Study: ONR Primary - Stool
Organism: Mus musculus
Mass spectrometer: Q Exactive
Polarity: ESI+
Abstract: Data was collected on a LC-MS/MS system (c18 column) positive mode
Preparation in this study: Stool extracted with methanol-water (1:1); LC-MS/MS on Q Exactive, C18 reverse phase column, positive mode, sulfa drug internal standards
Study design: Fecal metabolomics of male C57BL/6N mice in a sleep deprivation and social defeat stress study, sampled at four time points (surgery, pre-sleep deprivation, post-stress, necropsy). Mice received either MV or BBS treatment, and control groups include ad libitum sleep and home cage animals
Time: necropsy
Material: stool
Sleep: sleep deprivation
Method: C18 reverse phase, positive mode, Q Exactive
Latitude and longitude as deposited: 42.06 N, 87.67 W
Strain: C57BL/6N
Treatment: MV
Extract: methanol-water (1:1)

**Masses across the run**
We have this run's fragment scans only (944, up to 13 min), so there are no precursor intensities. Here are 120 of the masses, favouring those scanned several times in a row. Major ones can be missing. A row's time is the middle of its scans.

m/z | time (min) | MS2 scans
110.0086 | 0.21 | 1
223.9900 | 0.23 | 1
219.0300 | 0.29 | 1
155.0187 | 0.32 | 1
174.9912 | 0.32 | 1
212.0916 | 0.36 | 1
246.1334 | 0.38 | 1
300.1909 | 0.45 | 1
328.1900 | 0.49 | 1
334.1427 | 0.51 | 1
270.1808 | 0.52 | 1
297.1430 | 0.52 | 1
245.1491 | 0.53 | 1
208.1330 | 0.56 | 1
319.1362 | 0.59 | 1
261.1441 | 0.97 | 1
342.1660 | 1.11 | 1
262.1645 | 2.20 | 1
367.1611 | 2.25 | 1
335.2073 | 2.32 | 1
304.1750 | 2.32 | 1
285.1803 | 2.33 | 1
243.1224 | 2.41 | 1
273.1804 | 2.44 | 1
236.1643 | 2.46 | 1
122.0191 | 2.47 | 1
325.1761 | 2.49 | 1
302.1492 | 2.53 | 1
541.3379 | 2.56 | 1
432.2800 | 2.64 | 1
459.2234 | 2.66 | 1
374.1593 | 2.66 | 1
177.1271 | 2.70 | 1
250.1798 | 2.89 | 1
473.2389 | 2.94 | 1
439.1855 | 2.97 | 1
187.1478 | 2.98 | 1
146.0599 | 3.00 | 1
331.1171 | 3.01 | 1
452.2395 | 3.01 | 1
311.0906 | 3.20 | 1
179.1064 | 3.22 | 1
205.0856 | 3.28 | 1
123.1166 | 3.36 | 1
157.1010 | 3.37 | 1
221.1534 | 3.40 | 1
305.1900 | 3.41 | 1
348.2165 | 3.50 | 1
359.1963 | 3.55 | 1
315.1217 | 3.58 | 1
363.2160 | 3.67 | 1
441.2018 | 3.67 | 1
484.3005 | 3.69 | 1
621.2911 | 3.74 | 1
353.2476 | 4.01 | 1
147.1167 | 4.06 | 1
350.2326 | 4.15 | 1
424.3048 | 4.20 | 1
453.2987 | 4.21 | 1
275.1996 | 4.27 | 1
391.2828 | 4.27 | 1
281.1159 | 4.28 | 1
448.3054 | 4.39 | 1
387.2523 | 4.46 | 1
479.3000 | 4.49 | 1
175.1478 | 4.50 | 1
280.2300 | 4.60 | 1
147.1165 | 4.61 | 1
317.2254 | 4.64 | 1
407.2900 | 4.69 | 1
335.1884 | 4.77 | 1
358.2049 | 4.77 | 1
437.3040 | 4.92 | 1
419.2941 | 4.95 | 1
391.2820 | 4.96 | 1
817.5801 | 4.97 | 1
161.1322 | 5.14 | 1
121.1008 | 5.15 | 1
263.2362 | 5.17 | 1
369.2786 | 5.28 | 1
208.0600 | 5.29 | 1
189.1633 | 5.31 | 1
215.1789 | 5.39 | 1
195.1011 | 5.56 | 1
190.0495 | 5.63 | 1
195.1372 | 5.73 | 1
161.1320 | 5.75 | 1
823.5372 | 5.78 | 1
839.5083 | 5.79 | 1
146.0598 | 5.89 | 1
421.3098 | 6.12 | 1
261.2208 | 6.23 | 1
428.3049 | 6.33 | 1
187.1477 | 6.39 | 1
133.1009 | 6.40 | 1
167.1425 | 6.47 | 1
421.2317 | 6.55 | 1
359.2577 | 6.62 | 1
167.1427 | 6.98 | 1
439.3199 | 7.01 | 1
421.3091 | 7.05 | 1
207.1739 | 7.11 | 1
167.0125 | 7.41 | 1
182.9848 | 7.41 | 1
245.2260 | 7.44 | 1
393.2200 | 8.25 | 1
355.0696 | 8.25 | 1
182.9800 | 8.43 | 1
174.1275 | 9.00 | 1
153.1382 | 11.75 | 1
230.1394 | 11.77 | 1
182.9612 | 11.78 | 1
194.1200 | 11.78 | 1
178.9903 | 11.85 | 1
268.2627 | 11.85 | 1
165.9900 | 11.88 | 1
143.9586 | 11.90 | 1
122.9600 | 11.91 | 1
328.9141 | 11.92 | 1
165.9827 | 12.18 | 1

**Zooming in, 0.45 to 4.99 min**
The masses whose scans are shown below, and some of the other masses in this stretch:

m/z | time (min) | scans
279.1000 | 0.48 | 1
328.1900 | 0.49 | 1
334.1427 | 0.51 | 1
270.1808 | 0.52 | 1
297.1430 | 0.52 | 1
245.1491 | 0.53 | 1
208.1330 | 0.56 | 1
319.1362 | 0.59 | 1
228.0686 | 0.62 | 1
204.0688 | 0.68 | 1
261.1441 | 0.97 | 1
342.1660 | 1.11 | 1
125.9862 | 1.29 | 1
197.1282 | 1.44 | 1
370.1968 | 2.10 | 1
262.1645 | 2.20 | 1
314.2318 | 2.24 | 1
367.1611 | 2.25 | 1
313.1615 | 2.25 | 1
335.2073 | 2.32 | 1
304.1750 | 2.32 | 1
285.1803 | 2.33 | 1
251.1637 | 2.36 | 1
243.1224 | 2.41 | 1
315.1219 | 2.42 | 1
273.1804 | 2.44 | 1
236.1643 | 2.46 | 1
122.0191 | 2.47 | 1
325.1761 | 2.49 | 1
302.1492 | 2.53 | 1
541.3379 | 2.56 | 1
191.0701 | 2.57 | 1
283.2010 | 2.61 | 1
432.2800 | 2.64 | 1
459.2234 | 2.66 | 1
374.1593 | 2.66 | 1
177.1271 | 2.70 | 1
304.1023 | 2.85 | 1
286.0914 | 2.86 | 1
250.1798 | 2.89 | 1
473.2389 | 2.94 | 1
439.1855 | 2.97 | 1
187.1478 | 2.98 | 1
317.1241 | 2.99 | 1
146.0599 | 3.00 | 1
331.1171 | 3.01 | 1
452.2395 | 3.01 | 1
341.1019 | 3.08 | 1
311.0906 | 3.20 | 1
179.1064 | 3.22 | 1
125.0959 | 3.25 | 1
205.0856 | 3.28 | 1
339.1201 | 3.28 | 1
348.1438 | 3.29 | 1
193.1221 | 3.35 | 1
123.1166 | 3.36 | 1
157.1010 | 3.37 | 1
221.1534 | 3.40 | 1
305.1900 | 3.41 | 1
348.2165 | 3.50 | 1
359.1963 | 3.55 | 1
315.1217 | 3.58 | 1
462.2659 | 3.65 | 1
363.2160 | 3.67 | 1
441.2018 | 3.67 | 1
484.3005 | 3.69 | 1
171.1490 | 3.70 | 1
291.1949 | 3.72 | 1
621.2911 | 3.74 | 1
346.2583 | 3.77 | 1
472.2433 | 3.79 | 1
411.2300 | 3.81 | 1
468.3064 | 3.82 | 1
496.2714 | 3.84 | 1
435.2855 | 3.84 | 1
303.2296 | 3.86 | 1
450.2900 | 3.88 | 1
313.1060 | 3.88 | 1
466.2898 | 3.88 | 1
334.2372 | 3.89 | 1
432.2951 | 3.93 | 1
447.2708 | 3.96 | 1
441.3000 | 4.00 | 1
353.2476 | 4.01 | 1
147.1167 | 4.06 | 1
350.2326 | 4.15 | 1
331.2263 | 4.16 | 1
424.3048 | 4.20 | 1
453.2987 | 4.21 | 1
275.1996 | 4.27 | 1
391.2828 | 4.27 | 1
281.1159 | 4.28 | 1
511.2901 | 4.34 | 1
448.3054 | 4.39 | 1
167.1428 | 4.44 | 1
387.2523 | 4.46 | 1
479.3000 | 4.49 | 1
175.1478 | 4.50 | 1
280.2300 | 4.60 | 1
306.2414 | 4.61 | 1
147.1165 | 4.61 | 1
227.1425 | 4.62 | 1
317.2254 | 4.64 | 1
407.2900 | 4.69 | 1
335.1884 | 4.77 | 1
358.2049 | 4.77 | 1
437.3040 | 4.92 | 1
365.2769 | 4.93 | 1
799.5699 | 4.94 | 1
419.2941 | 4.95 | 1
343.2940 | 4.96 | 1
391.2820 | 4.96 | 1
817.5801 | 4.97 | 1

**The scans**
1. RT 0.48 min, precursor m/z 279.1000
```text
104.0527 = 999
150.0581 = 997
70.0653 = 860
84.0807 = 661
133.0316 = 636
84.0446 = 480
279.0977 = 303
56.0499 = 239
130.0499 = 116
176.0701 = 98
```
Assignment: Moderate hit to gamma-Glutamylmethionine, CSCCC(N=C(O)CCC(N)C(=O)O)C(=O)O; C10H18N2O5S as [M+H]+. The formula is firmer than the structure.
Fragment ions: 56.0499 C3H6N+; 84.0446 C4H6NO+; 104.0527 C4H10NS+; 130.0499 C5H8NO3+; 133.0316 C5H9O2S+; 150.0581 C5H12NO2S+; 279.0977 precursor

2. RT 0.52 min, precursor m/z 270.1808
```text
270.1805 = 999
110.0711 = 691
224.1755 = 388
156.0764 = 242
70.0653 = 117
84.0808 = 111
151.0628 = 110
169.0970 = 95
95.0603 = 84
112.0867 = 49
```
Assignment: Ion C13H24N3O3+, likely [M+H]+ of C13H23N3O3; structure open. Estimated probability 0.77.
Fragment ions: 70.0653 C4H8N+; 84.0808 C5H10N+; 95.0603 C5H7N2+; 110.0711 C5H8N3+; 112.0867 C5H10N3+; 151.0628 C8H9NO2+•; 156.0764 C6H10N3O2+; 169.0970 C8H13N2O2+; 224.1755 C12H22N3O+ loss of CH2O2; 270.1805 precursor

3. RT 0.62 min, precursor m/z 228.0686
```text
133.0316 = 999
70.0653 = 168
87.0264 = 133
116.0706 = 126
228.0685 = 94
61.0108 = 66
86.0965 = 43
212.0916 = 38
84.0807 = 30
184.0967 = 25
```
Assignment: Ion formula probably C10H14NO3S+. Estimated probability 0.70.
Structure candidates for C10H14NO3S [M]+, most likely first: CSCCC(C(=O)O)[n+]1cccc(O)c1 (in silico) 0.17; something else 0.83
Fragment ions: 61.0108 C2H5S+; 70.0653 C4H8N+; 87.0264 C4H7S+; 116.0706 C5H10NO2+; 133.0316 C5H9O2S+ loss of C5H5NO; 228.0685 precursor

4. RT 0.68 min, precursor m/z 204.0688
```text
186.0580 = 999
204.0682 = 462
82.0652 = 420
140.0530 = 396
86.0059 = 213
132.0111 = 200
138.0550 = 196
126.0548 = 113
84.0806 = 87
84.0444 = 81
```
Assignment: Composition C8H14NO3S+; not identified further. Estimated probability 0.93. Class: Carboxylic acids and derivatives.
Fragment ions: 82.0652 C5H8N+; 84.0444 C4H6NO+; 84.0806 C5H10N+; 86.0059 C3H4NS+; 126.0548 C6H8NO2+ loss of C2H6OS; 132.0111 C4H6NO2S+ loss of C4H8O; 138.0550 C7H8NO2+; 140.0530 C7H10NS+ loss of CH2O2 + H2O; 186.0580 C8H12NO2S+ loss of H2O; 204.0682 precursor

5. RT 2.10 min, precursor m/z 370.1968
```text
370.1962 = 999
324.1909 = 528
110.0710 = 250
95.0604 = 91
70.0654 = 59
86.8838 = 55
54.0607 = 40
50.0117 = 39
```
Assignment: Ion C17H28N3O6+, likely [M+H]+ of C17H27N3O6; structure open. Estimated probability 0.87. Class: Carboxylic acids and derivatives.
Structure candidates for C17H27N3O6 [M+H]+, most likely first: O=C(O)CCCCCCCCC(O)C(=O)NC(Cc1cnc[nH]1)C(=O)O (in silico) 0.09; O=C(O)CCCCCCCC(O)CC(=O)NC(Cc1cnc[nH]1)C(=O)O (in silico) 0.05; something else 0.86
Fragment ions: 70.0654 C4H8N+; 95.0604 C5H7N2+; 110.0710 C5H8N3+; 324.1909 C16H26N3O4+ loss of CH2O2; 370.1962 precursor

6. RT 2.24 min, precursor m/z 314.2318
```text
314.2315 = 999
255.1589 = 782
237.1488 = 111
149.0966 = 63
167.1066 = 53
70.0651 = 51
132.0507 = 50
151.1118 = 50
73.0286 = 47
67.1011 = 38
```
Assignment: Composition C17H32NO4+; not identified further. Estimated probability 1.00.
Fragment ions: 70.0651 C4H8N+; 73.0286 C3H5O2+; 149.0966 C10H13O+; 151.1118 C10H15O+; 167.1066 C10H15O2+; 237.1488 C14H21O3+; 255.1589 C14H23O4+ loss of C3H9N; 314.2315 precursor

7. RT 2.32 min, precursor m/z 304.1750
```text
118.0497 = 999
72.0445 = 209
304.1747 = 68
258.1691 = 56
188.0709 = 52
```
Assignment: Ion formula probably C14H26NO6+. Estimated probability 0.62.
Structure candidates for C14H25NO6 [M+H]+, most likely first: CC(C)(C)OC(=O)CN(CC(=O)O)CC(=O)OC(C)(C)C 0.23; something else 0.77
Fragment ions: 72.0445 C3H6NO+; 118.0497 C4H8NO3+; 188.0709 C11H10NO2+; 258.1691 C13H24NO4+ loss of CH2O2; 304.1747 precursor

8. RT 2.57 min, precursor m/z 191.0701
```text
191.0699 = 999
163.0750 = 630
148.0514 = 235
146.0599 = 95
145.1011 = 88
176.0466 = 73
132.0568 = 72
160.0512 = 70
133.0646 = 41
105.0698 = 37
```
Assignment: Composition C11H11O3+; not identified further. Estimated probability 1.00.
Fragment ions: 105.0698 C8H9+ loss of C3H2O3; 132.0568 C9H8O+•; 133.0646 C9H9O+ loss of C2H2O2; 148.0514 C9H8O2+•; 160.0512 C10H8O2+•; 163.0750 C10H11O2+ loss of CO; 176.0466 C10H8O3+•; 191.0699 precursor

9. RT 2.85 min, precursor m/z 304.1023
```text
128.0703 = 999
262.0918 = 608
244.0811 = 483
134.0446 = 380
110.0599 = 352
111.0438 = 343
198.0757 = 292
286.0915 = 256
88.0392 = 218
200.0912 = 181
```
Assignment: Composition C12H18NO8+; not identified further. Estimated probability 0.99.
Fragment ions: 88.0392 C3H6NO2+; 110.0599 C6H8NO+; 111.0438 C6H7O2+; 128.0703 C6H10NO2+; 134.0446 C4H8NO4+; 198.0757 C9H12NO4+; 200.0912 C9H14NO4+; 244.0811 C10H14NO6+ loss of C2H4O2; 262.0918 C10H16NO7+ loss of C2H2O; 286.0915 C12H16NO7+ loss of H2O

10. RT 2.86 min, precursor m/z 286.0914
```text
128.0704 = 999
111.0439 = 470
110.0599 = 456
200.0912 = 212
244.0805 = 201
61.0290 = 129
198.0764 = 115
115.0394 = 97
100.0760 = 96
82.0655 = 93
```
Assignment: Composition C12H16NO7+; not identified further. Estimated probability 0.99.
Fragment ions: 61.0290 C2H5O2+; 82.0655 C5H8N+; 100.0760 C5H10NO+; 110.0599 C6H8NO+; 111.0439 C6H7O2+; 115.0394 C5H7O3+; 128.0704 C6H10NO2+; 198.0764 C9H12NO4+ loss of C3H4O3; 200.0912 C9H14NO4+ loss of C3H2O3; 244.0805 C10H14NO6+ loss of C2H2O

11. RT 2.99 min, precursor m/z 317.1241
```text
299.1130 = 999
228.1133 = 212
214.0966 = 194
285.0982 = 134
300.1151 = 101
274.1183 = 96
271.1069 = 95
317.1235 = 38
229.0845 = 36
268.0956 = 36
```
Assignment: Ion C15H17N4O4+, likely [M+H]+ of C15H16N4O4; structure open. Estimated probability 0.95. Class: Pteridines and derivatives.
Fragment ions: 214.0966 C12H12N3O+; 228.1133 C13H14N3O+ loss of C2H3NO3; 274.1183 C14H16N3O3+ loss of HNCO; 285.0982 C14H13N4O3+ loss of CH4O; 299.1130 C15H15N4O3+ loss of H2O; 317.1235 precursor

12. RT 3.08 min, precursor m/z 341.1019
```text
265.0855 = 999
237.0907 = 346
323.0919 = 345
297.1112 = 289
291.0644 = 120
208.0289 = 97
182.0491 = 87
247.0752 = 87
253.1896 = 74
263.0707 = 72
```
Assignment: Ion C19H17O6+, likely [M+H]+ of C19H16O6; structure open. Estimated probability 0.94.
Fragment ions: 237.0907 C16H13O2+; 247.0752 C17H11O2+ loss of C2H6O4; 263.0707 C17H11O3+ loss of C2H6O3; 265.0855 C17H13O3+ loss of C2H4O3; 291.0644 C18H11O4+; 297.1112 C18H17O4+ loss of CO2; 323.0919 C19H15O5+ loss of H2O

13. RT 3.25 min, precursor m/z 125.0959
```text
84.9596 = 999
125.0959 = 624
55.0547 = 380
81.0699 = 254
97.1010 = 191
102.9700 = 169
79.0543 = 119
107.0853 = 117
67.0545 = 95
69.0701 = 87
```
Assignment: Ion C8H13O+, likely [M+H]+ of C8H12O; structure open.

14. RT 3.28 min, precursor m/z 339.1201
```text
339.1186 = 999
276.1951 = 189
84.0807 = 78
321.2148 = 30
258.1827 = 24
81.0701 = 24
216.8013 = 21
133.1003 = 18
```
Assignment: Low-mass fragments fit 133.1003 C10H13+, 84.0807 C5H10N+, 81.0701 C6H9+.

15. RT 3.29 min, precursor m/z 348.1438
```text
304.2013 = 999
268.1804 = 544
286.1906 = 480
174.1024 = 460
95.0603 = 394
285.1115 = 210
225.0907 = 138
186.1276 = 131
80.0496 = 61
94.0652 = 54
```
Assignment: Composition C18H22NO6+; not identified further. This scan alone may not settle the call. Much of the strong signal is not assigned to this ion.

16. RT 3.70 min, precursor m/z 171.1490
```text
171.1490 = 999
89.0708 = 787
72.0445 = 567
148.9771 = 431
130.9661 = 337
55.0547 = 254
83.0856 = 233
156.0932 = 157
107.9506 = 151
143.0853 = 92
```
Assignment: Tentatively 3-Cyclohexyl-1,1-dimethylurea, CN(C)C(=O)NC1CCCCC1 (C9H18N2O, [M+H]+). Estimated probability 0.59.
Structure candidates for C9H18N2O [M+H]+, most likely first: 3-Cyclohexyl-1,1-dimethylurea, CN(C)C(=O)NC1CCCCC1 0.59; something else 0.41
Fragment ions: 55.0547 C4H7+; 72.0445 C3H6NO+ loss of C6H13N; 83.0856 C6H11+ loss of C3H8N2O; 89.0708 C3H9N2O+ loss of C6H10; 171.1490 precursor

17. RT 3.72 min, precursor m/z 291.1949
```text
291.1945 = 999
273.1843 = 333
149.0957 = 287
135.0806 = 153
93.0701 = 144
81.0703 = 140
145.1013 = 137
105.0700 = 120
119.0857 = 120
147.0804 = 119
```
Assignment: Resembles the [M+H]+ spectrum of 8-[3-oxo-2-[(E)-pent-2-enyl]cyclopenten-1-yl]octanoic acid (CCC=CCC1=C(CCCCCCCC(=O)O)CCC1=O, m/z 293.2111); the precursor differs by -H2. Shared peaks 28, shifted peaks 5. Formula C18H26O3, [M+H]+. Reads as two fewer hydrogens (one more ring or double bond). The formula is firmer than the structure.
Fragment ions: 81.0703 C6H9+; 93.0701 C7H9+; 105.0700 C8H9+; 119.0857 C9H11+; 135.0806 C9H11O+; 145.1013 C11H13+; 147.0804 C10H11O+; 149.0957 C10H13O+; 273.1843 C18H25O2+ loss of H2O; 291.1945 precursor

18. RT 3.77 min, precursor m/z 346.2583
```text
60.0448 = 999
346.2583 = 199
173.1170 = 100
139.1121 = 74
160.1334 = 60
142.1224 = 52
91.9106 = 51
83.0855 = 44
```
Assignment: Ion formula probably C18H36NO5+. This scan alone may not settle the call. Estimated probability 0.71.
Fragment ions: 60.0448 C2H6NO+; 83.0855 C6H11+; 139.1121 C9H15O+; 142.1224 C8H16NO+; 160.1334 C8H18NO2+; 173.1170 C9H17O3+; 346.2583 precursor

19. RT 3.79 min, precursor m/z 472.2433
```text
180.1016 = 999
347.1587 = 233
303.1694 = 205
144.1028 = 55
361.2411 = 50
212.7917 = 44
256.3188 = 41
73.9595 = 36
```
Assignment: Ion formula probably C25H34N3O6+. Estimated probability 0.58.
Fragment ions: 180.1016 C10H14NO2+; 303.1694 C17H23N2O3+; 347.1587 C18H23N2O5+

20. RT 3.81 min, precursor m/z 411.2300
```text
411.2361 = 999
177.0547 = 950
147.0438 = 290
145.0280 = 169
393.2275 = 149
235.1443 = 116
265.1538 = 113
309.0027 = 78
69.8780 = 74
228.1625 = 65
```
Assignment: Ranked ion formulas (unconfirmed): C21H35N2O4S+, score 0.25.

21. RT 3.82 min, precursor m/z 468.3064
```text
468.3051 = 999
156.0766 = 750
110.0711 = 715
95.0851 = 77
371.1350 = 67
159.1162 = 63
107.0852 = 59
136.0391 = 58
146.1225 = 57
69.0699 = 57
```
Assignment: Ion formula probably C24H42N3O6+. Another ion of the same compound would help confirm this. Estimated probability 0.71.
Fragment ions: 69.0699 C5H9+; 95.0851 C7H11+; 107.0852 C8H11+; 110.0711 C5H8N3+; 136.0391 C7H6NO2+; 156.0766 C6H10N3O2+; 159.1162 C12H15+; 468.3051 precursor

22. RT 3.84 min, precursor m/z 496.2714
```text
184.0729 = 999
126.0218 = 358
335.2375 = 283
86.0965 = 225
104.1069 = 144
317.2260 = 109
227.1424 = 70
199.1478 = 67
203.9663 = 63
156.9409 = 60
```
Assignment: Ranked ion formulas (unconfirmed): C26H42NO6S+, score 0.78. If C26H42NO6S+: assigned ions: 335.2375 C24H31O+, 317.2260 C24H29+, 227.1424 C16H19O+, 199.1478 C15H19+, 126.0218 C2H8NO3S+, 104.1069 C5H14NO+, 86.0965 C5H12N+.

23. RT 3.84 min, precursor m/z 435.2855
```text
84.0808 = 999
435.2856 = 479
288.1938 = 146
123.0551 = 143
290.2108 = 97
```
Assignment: Ion C24H39N2O5+, likely [M+H]+ of C24H38N2O5; structure open. Estimated probability 0.71.
Fragment ions: 84.0808 C5H10N+; 123.0551 C6H7N2O+; 290.2108 C18H28NO2+; 435.2856 precursor

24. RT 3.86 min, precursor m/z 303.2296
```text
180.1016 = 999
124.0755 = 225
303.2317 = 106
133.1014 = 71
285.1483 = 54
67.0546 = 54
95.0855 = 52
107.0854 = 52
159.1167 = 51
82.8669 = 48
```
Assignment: Ion formula probably C20H31O2+. This scan alone may not settle the call. Much of the strong signal is not assigned to this ion.

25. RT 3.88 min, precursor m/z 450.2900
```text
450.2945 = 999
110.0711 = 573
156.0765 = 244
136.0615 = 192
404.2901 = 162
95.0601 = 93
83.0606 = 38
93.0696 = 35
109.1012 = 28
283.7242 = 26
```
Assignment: Low-mass fragments fit 156.0765 C6H10N3O2+, 136.0615 C5H6N5+, 110.0711 C5H8N3+, 95.0601 C5H7N2+, 93.0696 C7H9+, 83.0606 C4H7N2+.

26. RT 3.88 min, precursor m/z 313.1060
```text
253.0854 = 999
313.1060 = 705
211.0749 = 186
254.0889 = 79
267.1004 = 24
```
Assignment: Ion formula probably C18H17O5+. Estimated probability 0.63.
Structure candidates for C18H16O5 [M+H]+, most likely first: Combretastatin D-1, O=C1CCc2ccc(O)c(c2)Oc2ccc(cc2)C2OC2CO1 0.26; O=C1CCc2ccc(O)c(c2)Oc2cccc(c2)C2OC2CO1 0.04; something else 0.70
Fragment ions: 211.0749 C14H11O2+; 253.0854 C16H13O3+ loss of C2H4O2; 313.1060 precursor

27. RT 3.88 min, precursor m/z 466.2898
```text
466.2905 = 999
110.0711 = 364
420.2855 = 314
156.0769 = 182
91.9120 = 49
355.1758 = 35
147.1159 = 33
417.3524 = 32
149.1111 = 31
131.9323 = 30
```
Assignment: Ranked ion formulas (unconfirmed): C24H40N3O6+, score 0.87. The first would be C24H39N3O6 as [M+H]+. If C24H40N3O6+: peaks explained: 420.2855 C23H38N3O4+, 156.0769 C6H10N3O2+, 147.1159 C11H15+, 110.0711 C5H8N3+. Losses from the precursor: CH2O2 to 420.2855.

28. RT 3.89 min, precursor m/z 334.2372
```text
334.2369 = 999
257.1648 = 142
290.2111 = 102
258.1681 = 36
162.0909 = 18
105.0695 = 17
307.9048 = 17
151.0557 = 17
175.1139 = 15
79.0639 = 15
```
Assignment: Ion formula probably C20H32NO3+. This scan alone may not settle the call.

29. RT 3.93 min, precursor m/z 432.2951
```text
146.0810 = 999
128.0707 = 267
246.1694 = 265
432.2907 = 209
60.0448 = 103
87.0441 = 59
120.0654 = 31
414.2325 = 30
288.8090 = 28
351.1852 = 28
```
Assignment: Ion formula probably C22H42NO7+. This scan alone may not settle the call. Estimated probability 0.74.
Fragment ions: 60.0448 C2H6NO+; 87.0441 C4H7O2+; 128.0707 C6H10NO2+; 146.0810 C6H12NO3+; 246.1694 C12H24NO4+; 432.2907 precursor

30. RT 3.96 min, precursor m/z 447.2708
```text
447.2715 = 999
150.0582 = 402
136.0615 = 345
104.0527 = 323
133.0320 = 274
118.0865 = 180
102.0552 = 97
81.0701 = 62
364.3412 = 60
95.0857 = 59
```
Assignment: Ion formula probably C24H40NaO6+. This scan alone may not settle the call. Much of the strong signal is not assigned to this ion.

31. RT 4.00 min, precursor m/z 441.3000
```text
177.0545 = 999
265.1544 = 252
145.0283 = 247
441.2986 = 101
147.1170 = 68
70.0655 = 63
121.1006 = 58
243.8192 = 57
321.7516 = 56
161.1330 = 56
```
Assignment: Composition C28H41O4+; not identified further. This scan alone may not settle the call. Estimated probability 0.94.
Fragment ions: 121.1006 C9H13+; 145.0283 C9H5O2+; 147.1170 C11H15+; 161.1330 C12H17+; 177.0545 C10H9O3+; 441.2986 precursor

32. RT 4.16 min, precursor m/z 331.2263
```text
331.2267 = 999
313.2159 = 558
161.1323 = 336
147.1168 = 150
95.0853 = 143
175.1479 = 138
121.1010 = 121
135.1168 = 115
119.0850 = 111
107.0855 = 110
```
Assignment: Composition C21H31O3+; not identified further. Estimated probability 0.99.
Fragment ions: 95.0853 C7H11+; 107.0855 C8H11+; 119.0850 C9H11+; 121.1010 C9H13+; 135.1168 C10H15+; 147.1168 C11H15+; 161.1323 C12H17+; 175.1479 C13H19+; 313.2159 C21H29O2+ loss of H2O; 331.2267 precursor

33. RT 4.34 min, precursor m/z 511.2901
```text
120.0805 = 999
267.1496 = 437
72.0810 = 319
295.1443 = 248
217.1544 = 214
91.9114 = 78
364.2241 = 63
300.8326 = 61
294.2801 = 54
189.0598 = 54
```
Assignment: Ion C28H39N4O5+, likely [M+H]+ of C28H38N4O5; structure open. Estimated probability 0.98.
Structure candidates for C28H38N4O5 [M+H]+, most likely first: CC(C)C(NC(=O)C(NC(=O)C(Cc1ccccc1)NC(=O)C(N)Cc1ccccc1)C(C)C)C(=O)O (in silico) 0.20; Bilaid A, CC(C)C(NC(=O)C(N)Cc1ccccc1)C(=O)NC(C(=O)NC(Cc1ccccc1)C(=O)O)C(C)C 0.04; something else 0.76
Fragment ions: 72.0810 C4H10N+; 120.0805 C8H10N+; 217.1544 C10H21N2O3+; 267.1496 C17H19N2O+; 295.1443 C18H19N2O2+

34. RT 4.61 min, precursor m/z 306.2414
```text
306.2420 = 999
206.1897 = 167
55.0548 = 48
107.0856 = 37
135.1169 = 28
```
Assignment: Composition C19H32NO2+; not identified further. Estimated probability 0.97.
Fragment ions: 55.0548 C4H7+; 107.0856 C8H11+; 135.1169 C10H15+; 206.1897 C14H24N+; 306.2420 precursor

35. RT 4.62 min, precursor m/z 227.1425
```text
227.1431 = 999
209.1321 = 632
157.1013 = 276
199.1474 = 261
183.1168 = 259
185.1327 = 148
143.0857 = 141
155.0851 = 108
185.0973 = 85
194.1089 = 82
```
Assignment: Composition C16H19O+; not identified further. Estimated probability 1.00.
Fragment ions: 143.0857 C11H11+ loss of C5H8O; 155.0851 C12H11+ loss of C4H8O; 157.1013 C12H13+ loss of C4H6O; 183.1168 C14H15+ loss of C2H4O; 185.1327 C14H17+ loss of C2H2O; 194.1089 C15H14+•; 199.1474 C15H19+ loss of CO; 209.1321 C16H17+ loss of H2O; 227.1431 precursor

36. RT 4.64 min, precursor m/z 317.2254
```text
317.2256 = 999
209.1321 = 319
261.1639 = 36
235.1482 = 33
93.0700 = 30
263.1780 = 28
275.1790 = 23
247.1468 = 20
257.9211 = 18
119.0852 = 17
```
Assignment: Ion formula probably C24H29+. Estimated probability 0.83.
Fragment ions: 93.0700 C7H9+; 119.0852 C9H11+; 209.1321 C16H17+; 235.1482 C18H19+ loss of C6H10; 247.1468 C19H19+ loss of C5H10; 261.1639 C20H21+ loss of C4H8; 263.1780 C20H23+ loss of C4H6; 275.1790 C21H23+ loss of C3H6; 317.2256 precursor

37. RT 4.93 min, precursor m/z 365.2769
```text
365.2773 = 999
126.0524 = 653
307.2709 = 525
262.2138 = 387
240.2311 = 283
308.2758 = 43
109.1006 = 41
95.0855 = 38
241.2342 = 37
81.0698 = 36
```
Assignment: [M+Na]+ of C19H38N2O3: Lauramidopropyl betaine, CCCCCCCCCCCC(=O)NCCC[N+](C)(C)CC(=O)[O-], or an isomer much like it. Estimated probability 0.93.
Fragment ions: 81.0698 C6H9+; 95.0855 C7H11+; 109.1006 C8H13+; 126.0524 C4H9NNaO2+; 240.2311 C15H30NO+; 262.2138 C15H29NNaO+; 307.2709 C17H36N2NaO+ loss of C2H2O2; 365.2773 precursor

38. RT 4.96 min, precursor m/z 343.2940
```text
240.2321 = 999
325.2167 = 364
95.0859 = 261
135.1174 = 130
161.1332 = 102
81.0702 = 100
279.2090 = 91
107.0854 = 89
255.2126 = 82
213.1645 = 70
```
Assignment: Comes out with scan 37, and together they fit one molecule, C19H38N2O3, as [M+Na]+ there and [M+H]+ here. That would make the ion C19H39N2O3+.
Fragment ions: 81.0702 C6H9+; 95.0859 C7H11+; 107.0854 C8H11+; 135.1174 C10H15+; 161.1332 C12H17+; 240.2321 C15H30NO+

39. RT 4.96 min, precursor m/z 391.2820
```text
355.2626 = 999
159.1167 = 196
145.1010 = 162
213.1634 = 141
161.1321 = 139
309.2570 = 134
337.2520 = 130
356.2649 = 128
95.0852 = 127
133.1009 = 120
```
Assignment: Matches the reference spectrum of cholic acid. Formula C24H40O5, ion [M+H-H2O]+, structure CC(CCC(=O)O)C1CCC2C3C(O)CC4CC(O)CCC4(C)C3CC(O)C12C. Ambiguous: 1,3,12-Trihydroxycholan-24-oic acid (CC(CCC(=O)O)C1CCC2C3CCC4CC(O)CC(O)C4(C)C3CC(O)C12C) fits too.
Fragment ions: 95.0852 C7H11+; 133.1009 C10H13+; 145.1010 C11H13+; 159.1167 C12H15+; 161.1321 C12H17+; 213.1634 C16H21+; 309.2570 C23H33+; 337.2520 C24H33O+ loss of 3 H2O; 355.2626 C24H35O2+ loss of 2 H2O

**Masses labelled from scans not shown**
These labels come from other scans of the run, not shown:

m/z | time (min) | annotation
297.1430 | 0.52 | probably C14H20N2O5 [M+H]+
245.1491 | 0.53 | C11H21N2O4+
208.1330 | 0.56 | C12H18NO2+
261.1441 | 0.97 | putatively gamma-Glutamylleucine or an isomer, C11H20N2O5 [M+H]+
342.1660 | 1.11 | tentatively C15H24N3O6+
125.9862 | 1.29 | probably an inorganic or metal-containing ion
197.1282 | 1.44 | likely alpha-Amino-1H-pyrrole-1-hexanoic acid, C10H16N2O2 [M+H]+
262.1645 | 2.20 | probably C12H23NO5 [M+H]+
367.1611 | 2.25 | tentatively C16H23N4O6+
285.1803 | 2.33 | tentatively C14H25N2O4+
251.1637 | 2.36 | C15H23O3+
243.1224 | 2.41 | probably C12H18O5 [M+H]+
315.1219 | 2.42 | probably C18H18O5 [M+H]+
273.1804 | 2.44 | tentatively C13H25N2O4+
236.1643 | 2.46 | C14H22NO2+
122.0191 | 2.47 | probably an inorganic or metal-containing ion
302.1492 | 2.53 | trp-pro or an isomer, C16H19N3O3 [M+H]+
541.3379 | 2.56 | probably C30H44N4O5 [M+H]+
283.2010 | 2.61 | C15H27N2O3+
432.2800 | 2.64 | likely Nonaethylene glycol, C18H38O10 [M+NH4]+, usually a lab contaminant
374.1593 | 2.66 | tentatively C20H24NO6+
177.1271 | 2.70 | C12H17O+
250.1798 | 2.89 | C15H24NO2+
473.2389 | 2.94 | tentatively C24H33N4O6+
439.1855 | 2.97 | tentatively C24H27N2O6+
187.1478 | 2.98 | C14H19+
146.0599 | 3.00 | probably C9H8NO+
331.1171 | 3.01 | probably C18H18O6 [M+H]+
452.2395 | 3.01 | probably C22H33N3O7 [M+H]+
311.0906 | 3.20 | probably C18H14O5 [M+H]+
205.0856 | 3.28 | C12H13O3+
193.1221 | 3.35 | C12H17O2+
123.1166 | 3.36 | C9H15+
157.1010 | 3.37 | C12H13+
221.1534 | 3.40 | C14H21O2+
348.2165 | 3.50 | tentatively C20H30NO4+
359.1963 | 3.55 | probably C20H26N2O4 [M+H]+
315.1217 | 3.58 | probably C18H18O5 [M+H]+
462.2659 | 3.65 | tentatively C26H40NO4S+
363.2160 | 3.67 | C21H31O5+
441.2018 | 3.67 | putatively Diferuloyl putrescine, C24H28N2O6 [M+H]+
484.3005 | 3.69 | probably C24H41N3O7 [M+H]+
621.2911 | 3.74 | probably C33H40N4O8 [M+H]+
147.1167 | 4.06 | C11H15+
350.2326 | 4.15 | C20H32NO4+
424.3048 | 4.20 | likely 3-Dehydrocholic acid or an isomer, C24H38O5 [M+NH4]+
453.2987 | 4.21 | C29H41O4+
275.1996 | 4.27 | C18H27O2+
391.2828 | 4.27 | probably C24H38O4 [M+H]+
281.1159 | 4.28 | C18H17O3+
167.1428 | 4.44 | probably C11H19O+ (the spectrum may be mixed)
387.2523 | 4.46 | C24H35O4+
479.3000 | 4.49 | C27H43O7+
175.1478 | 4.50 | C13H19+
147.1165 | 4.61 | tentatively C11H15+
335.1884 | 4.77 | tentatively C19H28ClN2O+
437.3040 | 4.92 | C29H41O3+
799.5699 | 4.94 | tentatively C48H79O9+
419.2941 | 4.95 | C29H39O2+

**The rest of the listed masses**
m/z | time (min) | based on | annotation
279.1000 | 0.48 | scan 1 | tentatively gamma-Glutamylmethionine or an isomer, C10H18N2O5S [M+H]+
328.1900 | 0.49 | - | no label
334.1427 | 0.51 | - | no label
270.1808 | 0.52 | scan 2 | probably C13H23N3O3 [M+H]+
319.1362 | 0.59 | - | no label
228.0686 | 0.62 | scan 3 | tentatively C10H14NO3S+
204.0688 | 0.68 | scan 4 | C8H14NO3S+
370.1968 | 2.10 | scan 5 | probably C17H27N3O6 [M+H]+
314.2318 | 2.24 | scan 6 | C17H32NO4+
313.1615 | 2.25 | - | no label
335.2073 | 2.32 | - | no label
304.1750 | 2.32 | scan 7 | tentatively C14H26NO6+
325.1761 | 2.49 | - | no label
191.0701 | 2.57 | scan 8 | C11H11O3+
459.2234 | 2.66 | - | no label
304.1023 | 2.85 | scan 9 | C12H18NO8+
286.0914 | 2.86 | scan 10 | C12H16NO7+
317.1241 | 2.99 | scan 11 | probably C15H16N4O4 [M+H]+
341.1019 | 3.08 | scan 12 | probably C19H16O6 [M+H]+
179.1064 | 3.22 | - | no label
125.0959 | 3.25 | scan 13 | probably C8H12O [M+H]+
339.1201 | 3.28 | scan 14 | no label
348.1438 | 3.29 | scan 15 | probably C18H22NO6+ (the spectrum may be mixed)
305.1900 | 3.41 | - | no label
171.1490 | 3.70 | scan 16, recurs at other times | tentatively 3-Cyclohexyl-1,1-dimethylurea, C9H18N2O [M+H]+ (perhaps background, or a peak's tail)
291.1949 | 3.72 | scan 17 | probably C18H26O3 [M+H]+
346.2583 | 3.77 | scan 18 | tentatively C18H36NO5+
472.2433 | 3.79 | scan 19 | tentatively C25H34N3O6+
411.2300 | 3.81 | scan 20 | no label
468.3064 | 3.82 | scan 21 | tentatively C24H42N3O6+
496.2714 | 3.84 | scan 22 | no label
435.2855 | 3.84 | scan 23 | probably C24H38N2O5 [M+H]+
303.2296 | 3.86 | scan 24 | tentatively C20H31O2+ (the spectrum may be mixed)
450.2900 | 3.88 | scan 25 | no label
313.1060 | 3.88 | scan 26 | tentatively C18H17O5+
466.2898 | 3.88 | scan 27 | no label
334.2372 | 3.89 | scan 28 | tentatively C20H32NO3+
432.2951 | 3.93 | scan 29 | tentatively C22H42NO7+
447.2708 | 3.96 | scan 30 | tentatively C24H40NaO6+ (the spectrum may be mixed)
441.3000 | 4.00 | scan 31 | probably C28H41O4+
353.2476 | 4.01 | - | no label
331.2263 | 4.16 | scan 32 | C21H31O3+
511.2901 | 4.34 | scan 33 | probably C28H38N4O5 [M+H]+
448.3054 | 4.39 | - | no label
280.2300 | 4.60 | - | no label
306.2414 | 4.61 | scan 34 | C19H32NO2+
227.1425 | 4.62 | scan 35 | C16H19O+
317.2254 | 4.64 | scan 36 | tentatively C24H29+
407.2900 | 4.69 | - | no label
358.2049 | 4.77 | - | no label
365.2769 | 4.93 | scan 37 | Lauramidopropyl betaine or an isomer, C19H38N2O3 [M+Na]+, usually a lab contaminant
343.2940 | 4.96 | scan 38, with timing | probably [M+H]+ of the molecule that gives 365.2769 (Lauramidopropyl betaine or an isomer), usually a lab contaminant
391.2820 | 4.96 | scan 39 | putatively cholic acid or an isomer, C24H40O5 [M+H-H2O]+
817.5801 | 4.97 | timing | probably [2M+H]+ of the molecule that gives 391.2820 (putatively cholic acid or an isomer)

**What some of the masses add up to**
- At 4.93 min, 2 masses probably come from one molecule, Lauramidopropyl betaine or an isomer (C19H38N2O3), usually a lab contaminant: 365.2769 [M+Na]+ and 343.2940 [M+H]+.
- At 4.96 min, 2 masses probably come from one molecule, putatively cholic acid or an isomer (C24H40O5): 391.2820 [M+H-H2O]+ and 817.5801 [2M+H]+.